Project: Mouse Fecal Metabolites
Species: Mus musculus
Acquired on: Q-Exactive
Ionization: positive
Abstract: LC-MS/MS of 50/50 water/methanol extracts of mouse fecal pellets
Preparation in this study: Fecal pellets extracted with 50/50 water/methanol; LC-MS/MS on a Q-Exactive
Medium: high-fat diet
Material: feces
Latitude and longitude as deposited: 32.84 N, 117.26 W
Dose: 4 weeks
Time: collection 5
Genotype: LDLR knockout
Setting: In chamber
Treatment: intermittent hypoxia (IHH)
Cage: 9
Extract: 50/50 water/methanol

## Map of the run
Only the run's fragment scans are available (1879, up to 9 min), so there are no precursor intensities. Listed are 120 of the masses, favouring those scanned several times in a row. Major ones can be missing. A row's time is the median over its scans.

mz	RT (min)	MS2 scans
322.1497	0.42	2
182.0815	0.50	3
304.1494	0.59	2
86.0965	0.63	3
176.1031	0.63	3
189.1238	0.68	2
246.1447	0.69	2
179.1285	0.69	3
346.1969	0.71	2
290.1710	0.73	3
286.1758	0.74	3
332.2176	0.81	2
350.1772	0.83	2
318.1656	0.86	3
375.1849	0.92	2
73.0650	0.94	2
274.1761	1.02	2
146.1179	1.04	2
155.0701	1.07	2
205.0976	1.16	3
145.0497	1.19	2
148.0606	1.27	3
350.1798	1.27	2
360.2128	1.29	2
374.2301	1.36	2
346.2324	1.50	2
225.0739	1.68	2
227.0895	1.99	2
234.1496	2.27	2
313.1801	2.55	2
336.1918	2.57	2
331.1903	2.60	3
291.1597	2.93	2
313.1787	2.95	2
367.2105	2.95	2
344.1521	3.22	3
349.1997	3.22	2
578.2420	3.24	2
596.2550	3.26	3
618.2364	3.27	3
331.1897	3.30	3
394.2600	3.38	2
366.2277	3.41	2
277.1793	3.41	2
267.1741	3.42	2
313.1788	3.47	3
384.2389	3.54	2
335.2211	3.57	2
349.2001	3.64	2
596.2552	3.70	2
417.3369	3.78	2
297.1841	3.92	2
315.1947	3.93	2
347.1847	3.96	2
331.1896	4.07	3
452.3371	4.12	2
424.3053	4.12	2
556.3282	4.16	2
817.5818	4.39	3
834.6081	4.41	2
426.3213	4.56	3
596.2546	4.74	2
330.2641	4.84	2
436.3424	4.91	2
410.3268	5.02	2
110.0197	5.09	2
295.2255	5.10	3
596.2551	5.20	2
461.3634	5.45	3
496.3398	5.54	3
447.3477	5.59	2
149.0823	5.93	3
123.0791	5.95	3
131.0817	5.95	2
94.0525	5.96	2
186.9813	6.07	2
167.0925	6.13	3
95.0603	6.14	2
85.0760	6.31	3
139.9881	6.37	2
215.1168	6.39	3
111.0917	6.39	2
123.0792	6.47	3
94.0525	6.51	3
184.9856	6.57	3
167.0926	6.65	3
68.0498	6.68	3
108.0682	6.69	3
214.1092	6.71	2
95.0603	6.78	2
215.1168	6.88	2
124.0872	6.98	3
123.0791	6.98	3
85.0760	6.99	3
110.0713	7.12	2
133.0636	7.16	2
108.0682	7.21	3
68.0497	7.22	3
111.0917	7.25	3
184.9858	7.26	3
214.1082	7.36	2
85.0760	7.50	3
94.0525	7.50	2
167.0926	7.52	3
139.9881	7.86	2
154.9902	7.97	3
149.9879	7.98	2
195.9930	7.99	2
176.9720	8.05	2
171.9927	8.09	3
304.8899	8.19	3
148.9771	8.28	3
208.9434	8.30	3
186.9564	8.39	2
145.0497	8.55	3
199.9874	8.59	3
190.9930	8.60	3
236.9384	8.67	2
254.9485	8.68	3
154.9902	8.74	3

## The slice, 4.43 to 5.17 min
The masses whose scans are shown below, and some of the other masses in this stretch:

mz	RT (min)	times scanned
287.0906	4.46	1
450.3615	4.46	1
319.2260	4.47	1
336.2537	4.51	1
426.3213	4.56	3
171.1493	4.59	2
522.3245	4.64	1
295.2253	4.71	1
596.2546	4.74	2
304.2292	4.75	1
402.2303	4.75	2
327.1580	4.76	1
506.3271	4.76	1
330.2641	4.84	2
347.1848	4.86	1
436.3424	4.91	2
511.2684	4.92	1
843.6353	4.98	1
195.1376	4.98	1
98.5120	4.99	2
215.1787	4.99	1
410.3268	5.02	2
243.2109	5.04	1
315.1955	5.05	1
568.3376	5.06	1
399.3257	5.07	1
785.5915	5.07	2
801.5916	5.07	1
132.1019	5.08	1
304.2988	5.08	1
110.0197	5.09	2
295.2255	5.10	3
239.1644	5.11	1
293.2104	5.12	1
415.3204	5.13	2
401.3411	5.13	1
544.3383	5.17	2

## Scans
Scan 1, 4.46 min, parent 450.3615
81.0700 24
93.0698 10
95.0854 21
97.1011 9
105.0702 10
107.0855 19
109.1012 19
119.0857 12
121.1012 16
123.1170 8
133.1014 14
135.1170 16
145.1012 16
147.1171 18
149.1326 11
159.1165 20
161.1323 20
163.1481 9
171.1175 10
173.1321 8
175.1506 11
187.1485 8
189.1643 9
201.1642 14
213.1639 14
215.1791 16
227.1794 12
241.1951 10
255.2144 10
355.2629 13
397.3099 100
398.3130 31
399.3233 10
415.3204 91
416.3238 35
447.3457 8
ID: C27H48NO4+; most likely C27H44O4 as [M+NH4]+. No structure assigned. (p = 0.88).
Candidates for C27H44O4 [M+NH4]+, with the chance of each:
- 3beta,7alpha-Dihydroxy-5-cholestenoate, CC(CCCC(C)C1CCC2C3C(O)C=C4CC(O)CCC4(C)C3CCC12C)C(=O)O 17%
- CC(CCCC(C)C1CCC2C3=CCC4CC(O)CCC4(C)C3CC(O)C21C)C(=O)O (in silico) 3%
- none of these 80%
Fragment ions:
- m/z 81.0700 C6H9+
- m/z 93.0698 C7H9+
- m/z 95.0854 C7H11+
- m/z 97.1011 C7H13+
- m/z 105.0702 C8H9+
- m/z 107.0855 C8H11+
- m/z 109.1012 C8H13+
- m/z 119.0857 C9H11+
- m/z 121.1012 C9H13+
- m/z 123.1170 C9H15+
- m/z 133.1014 C10H13+
- m/z 135.1170 C10H15+
- m/z 145.1012 C11H13+
- m/z 147.1171 C11H15+
- m/z 149.1326 C11H17+
- m/z 159.1165 C12H15+
- m/z 161.1323 C12H17+
- m/z 163.1481 C12H19+
- m/z 171.1175 C13H15+
- m/z 173.1321 C13H17+
- m/z 187.1485 C14H19+
- m/z 189.1643 C14H21+
- m/z 201.1642 C15H21+
- m/z 213.1639 C16H21+
- m/z 215.1791 C16H23+
- m/z 227.1794 C17H23+
- m/z 241.1951 C18H25+
- m/z 355.2629 C24H35O2+
- m/z 397.3099 C27H41O2+ (loss of 2 H2O + NH3)
- m/z 415.3204 C27H43O3+ (loss of H2O + NH3)

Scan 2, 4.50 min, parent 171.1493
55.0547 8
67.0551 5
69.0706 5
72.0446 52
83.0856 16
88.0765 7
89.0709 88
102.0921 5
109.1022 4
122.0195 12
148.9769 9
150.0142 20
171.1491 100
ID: Tentatively 3-Cyclohexyl-1,1-dimethylurea, CN(C)C(=O)NC1CCCCC1 (C9H18N2O, [M+H]+). (p = 0.62).
Candidates for C9H18N2O [M+H]+, with the chance of each:
- 3-Cyclohexyl-1,1-dimethylurea, CN(C)C(=O)NC1CCCCC1 62%
- none of these 38%
Fragment ions:
- m/z 55.0547 C4H7+
- m/z 67.0551 C5H7+
- m/z 69.0706 C5H9+
- m/z 72.0446 C3H6NO+ (loss of C6H13N)
- m/z 83.0856 C6H11+ (loss of C3H8N2O)
- m/z 88.0765 C4H10NO+ (loss of C5H9N)
- m/z 89.0709 C3H9N2O+ (loss of C6H10)
- m/z 102.0921 C5H12NO+ (loss of C4H7N)
- m/z 109.1022 C8H13+ (loss of CH6N2O)
- m/z 171.1491 precursor

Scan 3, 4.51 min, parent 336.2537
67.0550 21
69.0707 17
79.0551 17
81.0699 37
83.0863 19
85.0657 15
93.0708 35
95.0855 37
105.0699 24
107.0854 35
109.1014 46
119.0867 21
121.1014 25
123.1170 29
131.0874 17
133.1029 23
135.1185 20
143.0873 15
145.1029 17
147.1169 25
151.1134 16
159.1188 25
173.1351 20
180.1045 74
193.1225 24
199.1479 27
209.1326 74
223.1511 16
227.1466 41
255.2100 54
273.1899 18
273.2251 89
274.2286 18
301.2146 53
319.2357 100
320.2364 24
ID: C20H34NO3+; most likely C20H30O3 as [M+NH4]+. No structure assigned.

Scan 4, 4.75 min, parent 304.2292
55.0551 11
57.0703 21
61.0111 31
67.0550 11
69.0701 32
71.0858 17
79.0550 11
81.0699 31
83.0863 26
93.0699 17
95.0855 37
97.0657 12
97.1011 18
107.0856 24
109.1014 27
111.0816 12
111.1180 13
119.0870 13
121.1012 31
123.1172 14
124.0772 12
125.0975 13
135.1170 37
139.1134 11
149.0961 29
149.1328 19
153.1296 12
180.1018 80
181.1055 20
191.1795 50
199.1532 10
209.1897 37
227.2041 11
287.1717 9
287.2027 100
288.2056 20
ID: Best ion formula, uncertain: C16H34NO2S+. A better scan would help confirm this. (p = 0.84).
Fragment ions:
- m/z 55.0551 C4H7+
- m/z 57.0703 C4H9+
- m/z 61.0111 C2H5S+
- m/z 67.0550 C5H7+
- m/z 69.0701 C5H9+
- m/z 71.0858 C5H11+
- m/z 79.0550 C6H7+
- m/z 81.0699 C6H9+
- m/z 83.0863 C6H11+
- m/z 93.0699 C7H9+
- m/z 95.0855 C7H11+
- m/z 97.0657 C6H9O+
- m/z 97.1011 C7H13+
- m/z 107.0856 C8H11+
- m/z 109.1014 C8H13+
- m/z 111.0816 C7H11O+
- m/z 111.1180 C8H15+
- m/z 121.1012 C9H13+
- m/z 123.1172 C9H15+
- m/z 135.1170 C10H15+
- m/z 149.0961 C10H13O+
- m/z 149.1328 C11H17+
- m/z 191.1795 C14H23+
- m/z 209.1897 C14H25O+
- m/z 287.2027 C16H31O2S+ (loss of NH3)

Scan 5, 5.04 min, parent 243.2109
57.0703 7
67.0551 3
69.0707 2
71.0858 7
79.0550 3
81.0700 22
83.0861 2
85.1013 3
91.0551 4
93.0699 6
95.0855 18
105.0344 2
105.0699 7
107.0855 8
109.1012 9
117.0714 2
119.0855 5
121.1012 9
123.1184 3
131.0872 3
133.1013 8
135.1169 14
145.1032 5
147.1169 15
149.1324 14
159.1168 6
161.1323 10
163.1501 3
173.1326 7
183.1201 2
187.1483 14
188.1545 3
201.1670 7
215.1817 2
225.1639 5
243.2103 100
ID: Ion formula C18H27+; adduct and structure open. (p = 1.00).
Fragment ions:
- m/z 57.0703 C4H9+
- m/z 67.0551 C5H7+
- m/z 69.0707 C5H9+
- m/z 71.0858 C5H11+
- m/z 79.0550 C6H7+
- m/z 81.0700 C6H9+
- m/z 83.0861 C6H11+
- m/z 85.1013 C6H13+
- m/z 91.0551 C7H7+
- m/z 93.0699 C7H9+
- m/z 95.0855 C7H11+
- m/z 105.0699 C8H9+
- m/z 107.0855 C8H11+
- m/z 109.1012 C8H13+
- m/z 119.0855 C9H11+
- m/z 121.1012 C9H13+
- m/z 133.1013 C10H13+
- m/z 135.1169 C10H15+
- m/z 147.1169 C11H15+ (loss of C7H12)
- m/z 149.1324 C11H17+ (loss of C7H10)
- m/z 159.1168 C12H15+ (loss of C6H12)
- m/z 161.1323 C12H17+ (loss of C6H10)
- m/z 173.1326 C13H17+ (loss of C5H10)
- m/z 187.1483 C14H19+ (loss of C4H8)
- m/z 243.2103 precursor

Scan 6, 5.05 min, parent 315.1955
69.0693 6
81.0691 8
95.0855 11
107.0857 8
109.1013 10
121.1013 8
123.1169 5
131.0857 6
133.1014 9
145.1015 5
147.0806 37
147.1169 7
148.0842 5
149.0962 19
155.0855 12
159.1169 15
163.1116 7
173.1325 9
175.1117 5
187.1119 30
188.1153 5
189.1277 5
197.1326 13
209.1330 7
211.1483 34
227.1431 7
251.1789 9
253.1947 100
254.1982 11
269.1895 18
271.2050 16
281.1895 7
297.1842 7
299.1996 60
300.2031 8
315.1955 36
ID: Ion formula C20H27O3+; adduct and structure open. (p = 1.00).
Fragment ions:
- m/z 69.0693 C5H9+
- m/z 81.0691 C6H9+
- m/z 95.0855 C7H11+
- m/z 107.0857 C8H11+
- m/z 109.1013 C8H13+
- m/z 121.1013 C9H13+
- m/z 123.1169 C9H15+
- m/z 131.0857 C10H11+
- m/z 133.1014 C10H13+
- m/z 145.1015 C11H13+
- m/z 147.0806 C10H11O+
- m/z 147.1169 C11H15+
- m/z 149.0962 C10H13O+
- m/z 155.0855 C12H11+
- m/z 159.1169 C12H15+
- m/z 163.1116 C11H15O+
- m/z 173.1325 C13H17+
- m/z 175.1117 C12H15O+
- m/z 187.1119 C13H15O+
- m/z 189.1277 C13H17O+
- m/z 197.1326 C15H17+
- m/z 209.1330 C16H17+
- m/z 211.1483 C16H19+
- m/z 227.1431 C16H19O+ (loss of C4H8O2)
- m/z 251.1789 C19H23+ (loss of CH2O2 + H2O)
- m/z 253.1947 C19H25+ (loss of CH2O3)
- m/z 269.1895 C19H25O+ (loss of CH2O2)
- m/z 271.2050 C19H27O+ (loss of CO2)
- m/z 297.1842 C20H25O2+ (loss of H2O)
- m/z 315.1955 precursor

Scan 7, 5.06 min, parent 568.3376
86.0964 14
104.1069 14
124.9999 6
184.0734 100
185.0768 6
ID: Level 3: LPC 22:6 | C30H50NO7P | [M+H]+.
Fragment ions:
- m/z 86.0964 C5H12N+
- m/z 104.1069 C5H14NO+
- m/z 124.9999 C2H6O4P+
- m/z 184.0734 C5H15NO4P+

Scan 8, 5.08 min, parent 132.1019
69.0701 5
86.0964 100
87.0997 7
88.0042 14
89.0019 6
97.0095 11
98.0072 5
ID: C6H14NO2+; most likely C6H13NO2 as [M+H]+. No structure assigned. (p = 0.99). Class: Carboxylic acids and derivatives.
Candidates for C6H13NO2 [M+H]+, with the chance of each:
- Leucine, CC(C)CC(N)C(=O)O 13%
- Isoleucine, CCC(C)C(N)C(=O)O 6%
- Norleucine, CCCCC(N)C(=O)O 4%
- none of these 77%
Fragment ions:
- m/z 69.0701 C5H9+ (loss of CH5NO2)
- m/z 86.0964 C5H12N+ (loss of CH2O2)

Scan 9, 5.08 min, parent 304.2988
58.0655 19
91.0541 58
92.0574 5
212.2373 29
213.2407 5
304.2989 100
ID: [M]+ of C21H38N: Benzododecinium, CCCCCCCCCCCC[N+](C)(C)Cc1ccccc1, or an isomer much like it. (p = 0.97).
Fragment ions:
- m/z 58.0655 C3H8N+
- m/z 91.0541 C7H7+
- m/z 212.2373 C14H30N+ (loss of C7H8)
- m/z 304.2989 precursor

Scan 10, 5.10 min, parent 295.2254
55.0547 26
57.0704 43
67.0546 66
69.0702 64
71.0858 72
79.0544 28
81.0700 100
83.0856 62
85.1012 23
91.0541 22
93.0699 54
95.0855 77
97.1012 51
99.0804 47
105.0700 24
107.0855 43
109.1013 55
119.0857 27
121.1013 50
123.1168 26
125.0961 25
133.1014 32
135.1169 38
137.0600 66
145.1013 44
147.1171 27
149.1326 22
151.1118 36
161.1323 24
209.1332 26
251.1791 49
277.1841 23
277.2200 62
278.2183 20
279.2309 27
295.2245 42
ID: Ion formula C18H31O3+; adduct and structure open. (p = 1.00).
Fragment ions:
- m/z 55.0547 C4H7+
- m/z 57.0704 C4H9+
- m/z 67.0546 C5H7+
- m/z 69.0702 C5H9+
- m/z 71.0858 C5H11+
- m/z 79.0544 C6H7+
- m/z 81.0700 C6H9+
- m/z 83.0856 C6H11+
- m/z 85.1012 C6H13+
- m/z 91.0541 C7H7+
- m/z 93.0699 C7H9+
- m/z 95.0855 C7H11+
- m/z 97.1012 C7H13+
- m/z 99.0804 C6H11O+
- m/z 105.0700 C8H9+
- m/z 107.0855 C8H11+
- m/z 109.1013 C8H13+
- m/z 119.0857 C9H11+
- m/z 121.1013 C9H13+
- m/z 123.1168 C9H15+
- m/z 125.0961 C8H13O+
- m/z 133.1014 C10H13+
- m/z 135.1169 C10H15+
- m/z 137.0600 C8H9O2+
- m/z 145.1013 C11H13+
- m/z 147.1171 C11H15+
- m/z 149.1326 C11H17+
- m/z 151.1118 C10H15O+
- m/z 161.1323 C12H17+
- m/z 295.2245 precursor

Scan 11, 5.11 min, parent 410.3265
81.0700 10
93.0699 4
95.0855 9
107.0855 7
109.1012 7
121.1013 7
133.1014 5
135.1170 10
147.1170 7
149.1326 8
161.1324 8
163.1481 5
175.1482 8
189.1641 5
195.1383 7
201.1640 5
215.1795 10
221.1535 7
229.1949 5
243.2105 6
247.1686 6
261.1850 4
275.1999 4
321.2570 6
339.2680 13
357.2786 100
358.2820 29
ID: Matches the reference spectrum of Deoxycholic acid. Formula C24H40O4, ion [M+NH4]+, structure CC12CCC(O)CC1CCC1C2CC(O)C2(C)C(C(C)CCC(=O)O)CCC12. The spectrum does not separate it from ChenoDeoxyCholic acid (CC(CCC(=O)O)C1CCC2C3C(O)CC4CC(O)CCC4(C)C3CCC12C).
Fragment ions:
- m/z 81.0700 C6H9+
- m/z 93.0699 C7H9+
- m/z 95.0855 C7H11+
- m/z 107.0855 C8H11+
- m/z 109.1012 C8H13+
- m/z 121.1013 C9H13+
- m/z 133.1014 C10H13+
- m/z 135.1170 C10H15+
- m/z 147.1170 C11H15+
- m/z 149.1326 C11H17+
- m/z 161.1324 C12H17+
- m/z 163.1481 C12H19+
- m/z 175.1482 C13H19+
- m/z 189.1641 C14H21+
- m/z 195.1383 C12H19O2+
- m/z 201.1640 C15H21+
- m/z 215.1795 C16H23+
- m/z 221.1535 C14H21O2+
- m/z 321.2570 C24H33+
- m/z 339.2680 C24H35O+
- m/z 357.2786 C24H37O2+ (loss of 2 H2O + NH3)

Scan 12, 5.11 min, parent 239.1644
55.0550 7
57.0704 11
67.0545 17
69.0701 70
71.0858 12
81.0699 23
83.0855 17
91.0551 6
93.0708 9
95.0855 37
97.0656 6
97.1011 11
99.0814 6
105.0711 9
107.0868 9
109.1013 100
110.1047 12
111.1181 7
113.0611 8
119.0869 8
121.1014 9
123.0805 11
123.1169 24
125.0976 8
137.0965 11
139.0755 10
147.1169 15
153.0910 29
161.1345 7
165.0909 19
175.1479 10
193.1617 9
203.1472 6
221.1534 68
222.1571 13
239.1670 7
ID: Ion formula C14H23O3+; adduct and structure open. (p = 1.00).
Fragment ions:
- m/z 55.0550 C4H7+
- m/z 57.0704 C4H9+
- m/z 67.0545 C5H7+
- m/z 69.0701 C5H9+
- m/z 71.0858 C5H11+
- m/z 81.0699 C6H9+
- m/z 83.0855 C6H11+
- m/z 91.0551 C7H7+
- m/z 93.0708 C7H9+
- m/z 95.0855 C7H11+
- m/z 97.0656 C6H9O+
- m/z 97.1011 C7H13+
- m/z 99.0814 C6H11O+
- m/z 105.0711 C8H9+
- m/z 109.1013 C8H13+
- m/z 121.1014 C9H13+
- m/z 123.0805 C8H11O+
- m/z 123.1169 C9H15+
- m/z 137.0965 C9H13O+
- m/z 139.0755 C8H11O2+
- m/z 147.1169 C11H15+ (loss of C3H8O3)
- m/z 153.0910 C9H13O2+ (loss of C5H10O)
- m/z 165.0909 C10H13O2+ (loss of C4H10O)
- m/z 175.1479 C13H19+ (loss of CH2O2 + H2O)
- m/z 221.1534 C14H21O2+ (loss of H2O)
- m/z 239.1670 precursor

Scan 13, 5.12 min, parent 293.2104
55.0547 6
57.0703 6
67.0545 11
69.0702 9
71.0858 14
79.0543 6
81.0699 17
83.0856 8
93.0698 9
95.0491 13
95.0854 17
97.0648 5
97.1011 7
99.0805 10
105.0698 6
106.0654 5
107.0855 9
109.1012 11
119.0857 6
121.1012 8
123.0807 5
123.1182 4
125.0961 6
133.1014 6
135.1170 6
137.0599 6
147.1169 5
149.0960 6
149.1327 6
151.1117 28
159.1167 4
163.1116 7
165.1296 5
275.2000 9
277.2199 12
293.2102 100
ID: Ion formula C18H29O3+; adduct and structure open. (p = 1.00).
Fragment ions:
- m/z 55.0547 C4H7+
- m/z 57.0703 C4H9+
- m/z 67.0545 C5H7+
- m/z 69.0702 C5H9+
- m/z 71.0858 C5H11+
- m/z 79.0543 C6H7+
- m/z 81.0699 C6H9+
- m/z 83.0856 C6H11+
- m/z 93.0698 C7H9+
- m/z 95.0491 C6H7O+
- m/z 95.0854 C7H11+
- m/z 97.0648 C6H9O+
- m/z 97.1011 C7H13+
- m/z 99.0805 C6H11O+
- m/z 105.0698 C8H9+
- m/z 107.0855 C8H11+
- m/z 109.1012 C8H13+
- m/z 119.0857 C9H11+
- m/z 121.1012 C9H13+
- m/z 123.0807 C8H11O+
- m/z 125.0961 C8H13O+
- m/z 133.1014 C10H13+
- m/z 135.1170 C10H15+
- m/z 137.0599 C8H9O2+
- m/z 147.1169 C11H15+
- m/z 149.0960 C10H13O+
- m/z 149.1327 C11H17+
- m/z 151.1117 C10H15O+
- m/z 159.1167 C12H15+
- m/z 163.1116 C11H15O+
- m/z 275.2000 C18H27O2+ (loss of H2O)
- m/z 293.2102 precursor

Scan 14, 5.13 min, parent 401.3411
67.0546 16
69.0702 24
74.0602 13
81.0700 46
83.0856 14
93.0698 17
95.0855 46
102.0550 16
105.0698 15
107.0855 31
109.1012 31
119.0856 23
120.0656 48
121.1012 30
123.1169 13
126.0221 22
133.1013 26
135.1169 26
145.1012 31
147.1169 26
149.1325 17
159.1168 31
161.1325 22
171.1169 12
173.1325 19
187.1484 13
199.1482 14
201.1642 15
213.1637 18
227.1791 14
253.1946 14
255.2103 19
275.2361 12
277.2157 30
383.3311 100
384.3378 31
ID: Ion formula C27H45O2+; adduct and structure open. (p = 1.00).
Candidates for C27H44O2 [M+H]+, with the chance of each:
- Calcidiol, C=C1CCC(O)CC1=CC=C1CCCC2(C)C1CCC2C(C)CCCC(C)(C)O 7%
- CC(CO)CCCC(C)C1CCC2C3=CC=C4CC(O)CCC4(C)C3CCC21C (in silico) 5%
- C=C1CCC(O)CC1=CC=C1CCCC2(C)C1CCC2C(C)CCCC(C)CO 4%
- cholesta-5,7-dien-3beta,25-diol, CC(CCCC(C)(C)O)C1CCC2C3=CC=C4CC(O)CCC4(C)C3CCC21C 4%
- none of these 80%
Fragment ions:
- m/z 67.0546 C5H7+
- m/z 69.0702 C5H9+
- m/z 81.0700 C6H9+
- m/z 83.0856 C6H11+
- m/z 93.0698 C7H9+
- m/z 95.0855 C7H11+
- m/z 105.0698 C8H9+
- m/z 107.0855 C8H11+
- m/z 109.1012 C8H13+
- m/z 119.0856 C9H11+
- m/z 121.1012 C9H13+
- m/z 123.1169 C9H15+
- m/z 133.1013 C10H13+
- m/z 135.1169 C10H15+
- m/z 145.1012 C11H13+
- m/z 147.1169 C11H15+
- m/z 149.1325 C11H17+
- m/z 159.1168 C12H15+
- m/z 161.1325 C12H17+
- m/z 171.1169 C13H15+
- m/z 173.1325 C13H17+
- m/z 187.1484 C14H19+
- m/z 199.1482 C15H19+
- m/z 201.1642 C15H21+
- m/z 213.1637 C16H21+
- m/z 227.1791 C17H23+
- m/z 255.2103 C19H27+
- m/z 275.2361 C19H31O+
- m/z 277.2157 C18H29O2+
- m/z 383.3311 C27H43O+ (loss of H2O)
- m/z 384.3378 C27H44O+•

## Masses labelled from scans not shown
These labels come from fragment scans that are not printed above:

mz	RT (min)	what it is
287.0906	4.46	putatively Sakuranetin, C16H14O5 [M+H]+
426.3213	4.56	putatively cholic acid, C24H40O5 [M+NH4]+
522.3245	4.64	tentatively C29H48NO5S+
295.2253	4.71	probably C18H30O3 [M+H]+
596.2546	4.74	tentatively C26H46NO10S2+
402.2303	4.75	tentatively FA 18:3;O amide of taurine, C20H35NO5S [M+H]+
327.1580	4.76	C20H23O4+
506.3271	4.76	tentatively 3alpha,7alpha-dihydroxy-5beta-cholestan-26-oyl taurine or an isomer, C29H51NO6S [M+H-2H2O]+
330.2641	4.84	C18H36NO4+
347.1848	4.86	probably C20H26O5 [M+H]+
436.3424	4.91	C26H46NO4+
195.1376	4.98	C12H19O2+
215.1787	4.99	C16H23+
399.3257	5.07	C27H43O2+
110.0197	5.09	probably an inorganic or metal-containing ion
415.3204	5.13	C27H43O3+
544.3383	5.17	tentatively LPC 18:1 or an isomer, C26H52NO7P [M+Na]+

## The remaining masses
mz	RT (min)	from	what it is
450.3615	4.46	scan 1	probably C27H44O4 [M+NH4]+
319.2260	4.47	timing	probably [M+H]+ of the molecule that gives 336.2537 (C20H30O3)
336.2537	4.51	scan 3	probably C20H30O3 [M+NH4]+
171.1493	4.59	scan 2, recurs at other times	tentatively 3-Cyclohexyl-1,1-dimethylurea, C9H18N2O [M+H]+ (perhaps background, or a peak's tail)
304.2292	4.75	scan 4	tentatively C16H34NO2S+
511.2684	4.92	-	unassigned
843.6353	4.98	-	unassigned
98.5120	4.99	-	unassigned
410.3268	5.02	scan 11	putatively Deoxycholic acid or an isomer, C24H40O4 [M+NH4]+
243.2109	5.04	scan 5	C18H27+
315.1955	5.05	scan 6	C20H27O3+
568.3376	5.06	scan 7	LPC 22:6, C30H50NO7P [M+H]+
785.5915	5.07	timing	probably [2M+H]+ of the molecule that gives 410.3268 (putatively Deoxycholic acid or an isomer)
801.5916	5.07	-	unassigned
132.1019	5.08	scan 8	probably C6H13NO2 [M+H]+
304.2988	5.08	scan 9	Benzododecinium or an isomer, C21H38N [M]+, usually a lab contaminant
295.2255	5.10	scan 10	C18H31O3+
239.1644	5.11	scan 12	C14H23O3+
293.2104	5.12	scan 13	C18H29O3+
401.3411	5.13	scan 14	C27H45O2+

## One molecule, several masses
- At 4.51 min, 2 masses probably come from one molecule, C20H30O3: 336.2537 [M+NH4]+ and 319.2260 [M+H]+.
- At 5.02 min, 2 masses probably come from one molecule, putatively Deoxycholic acid or an isomer (C24H40O4): 410.3268 [M+NH4]+ and 785.5915 [2M+H]+.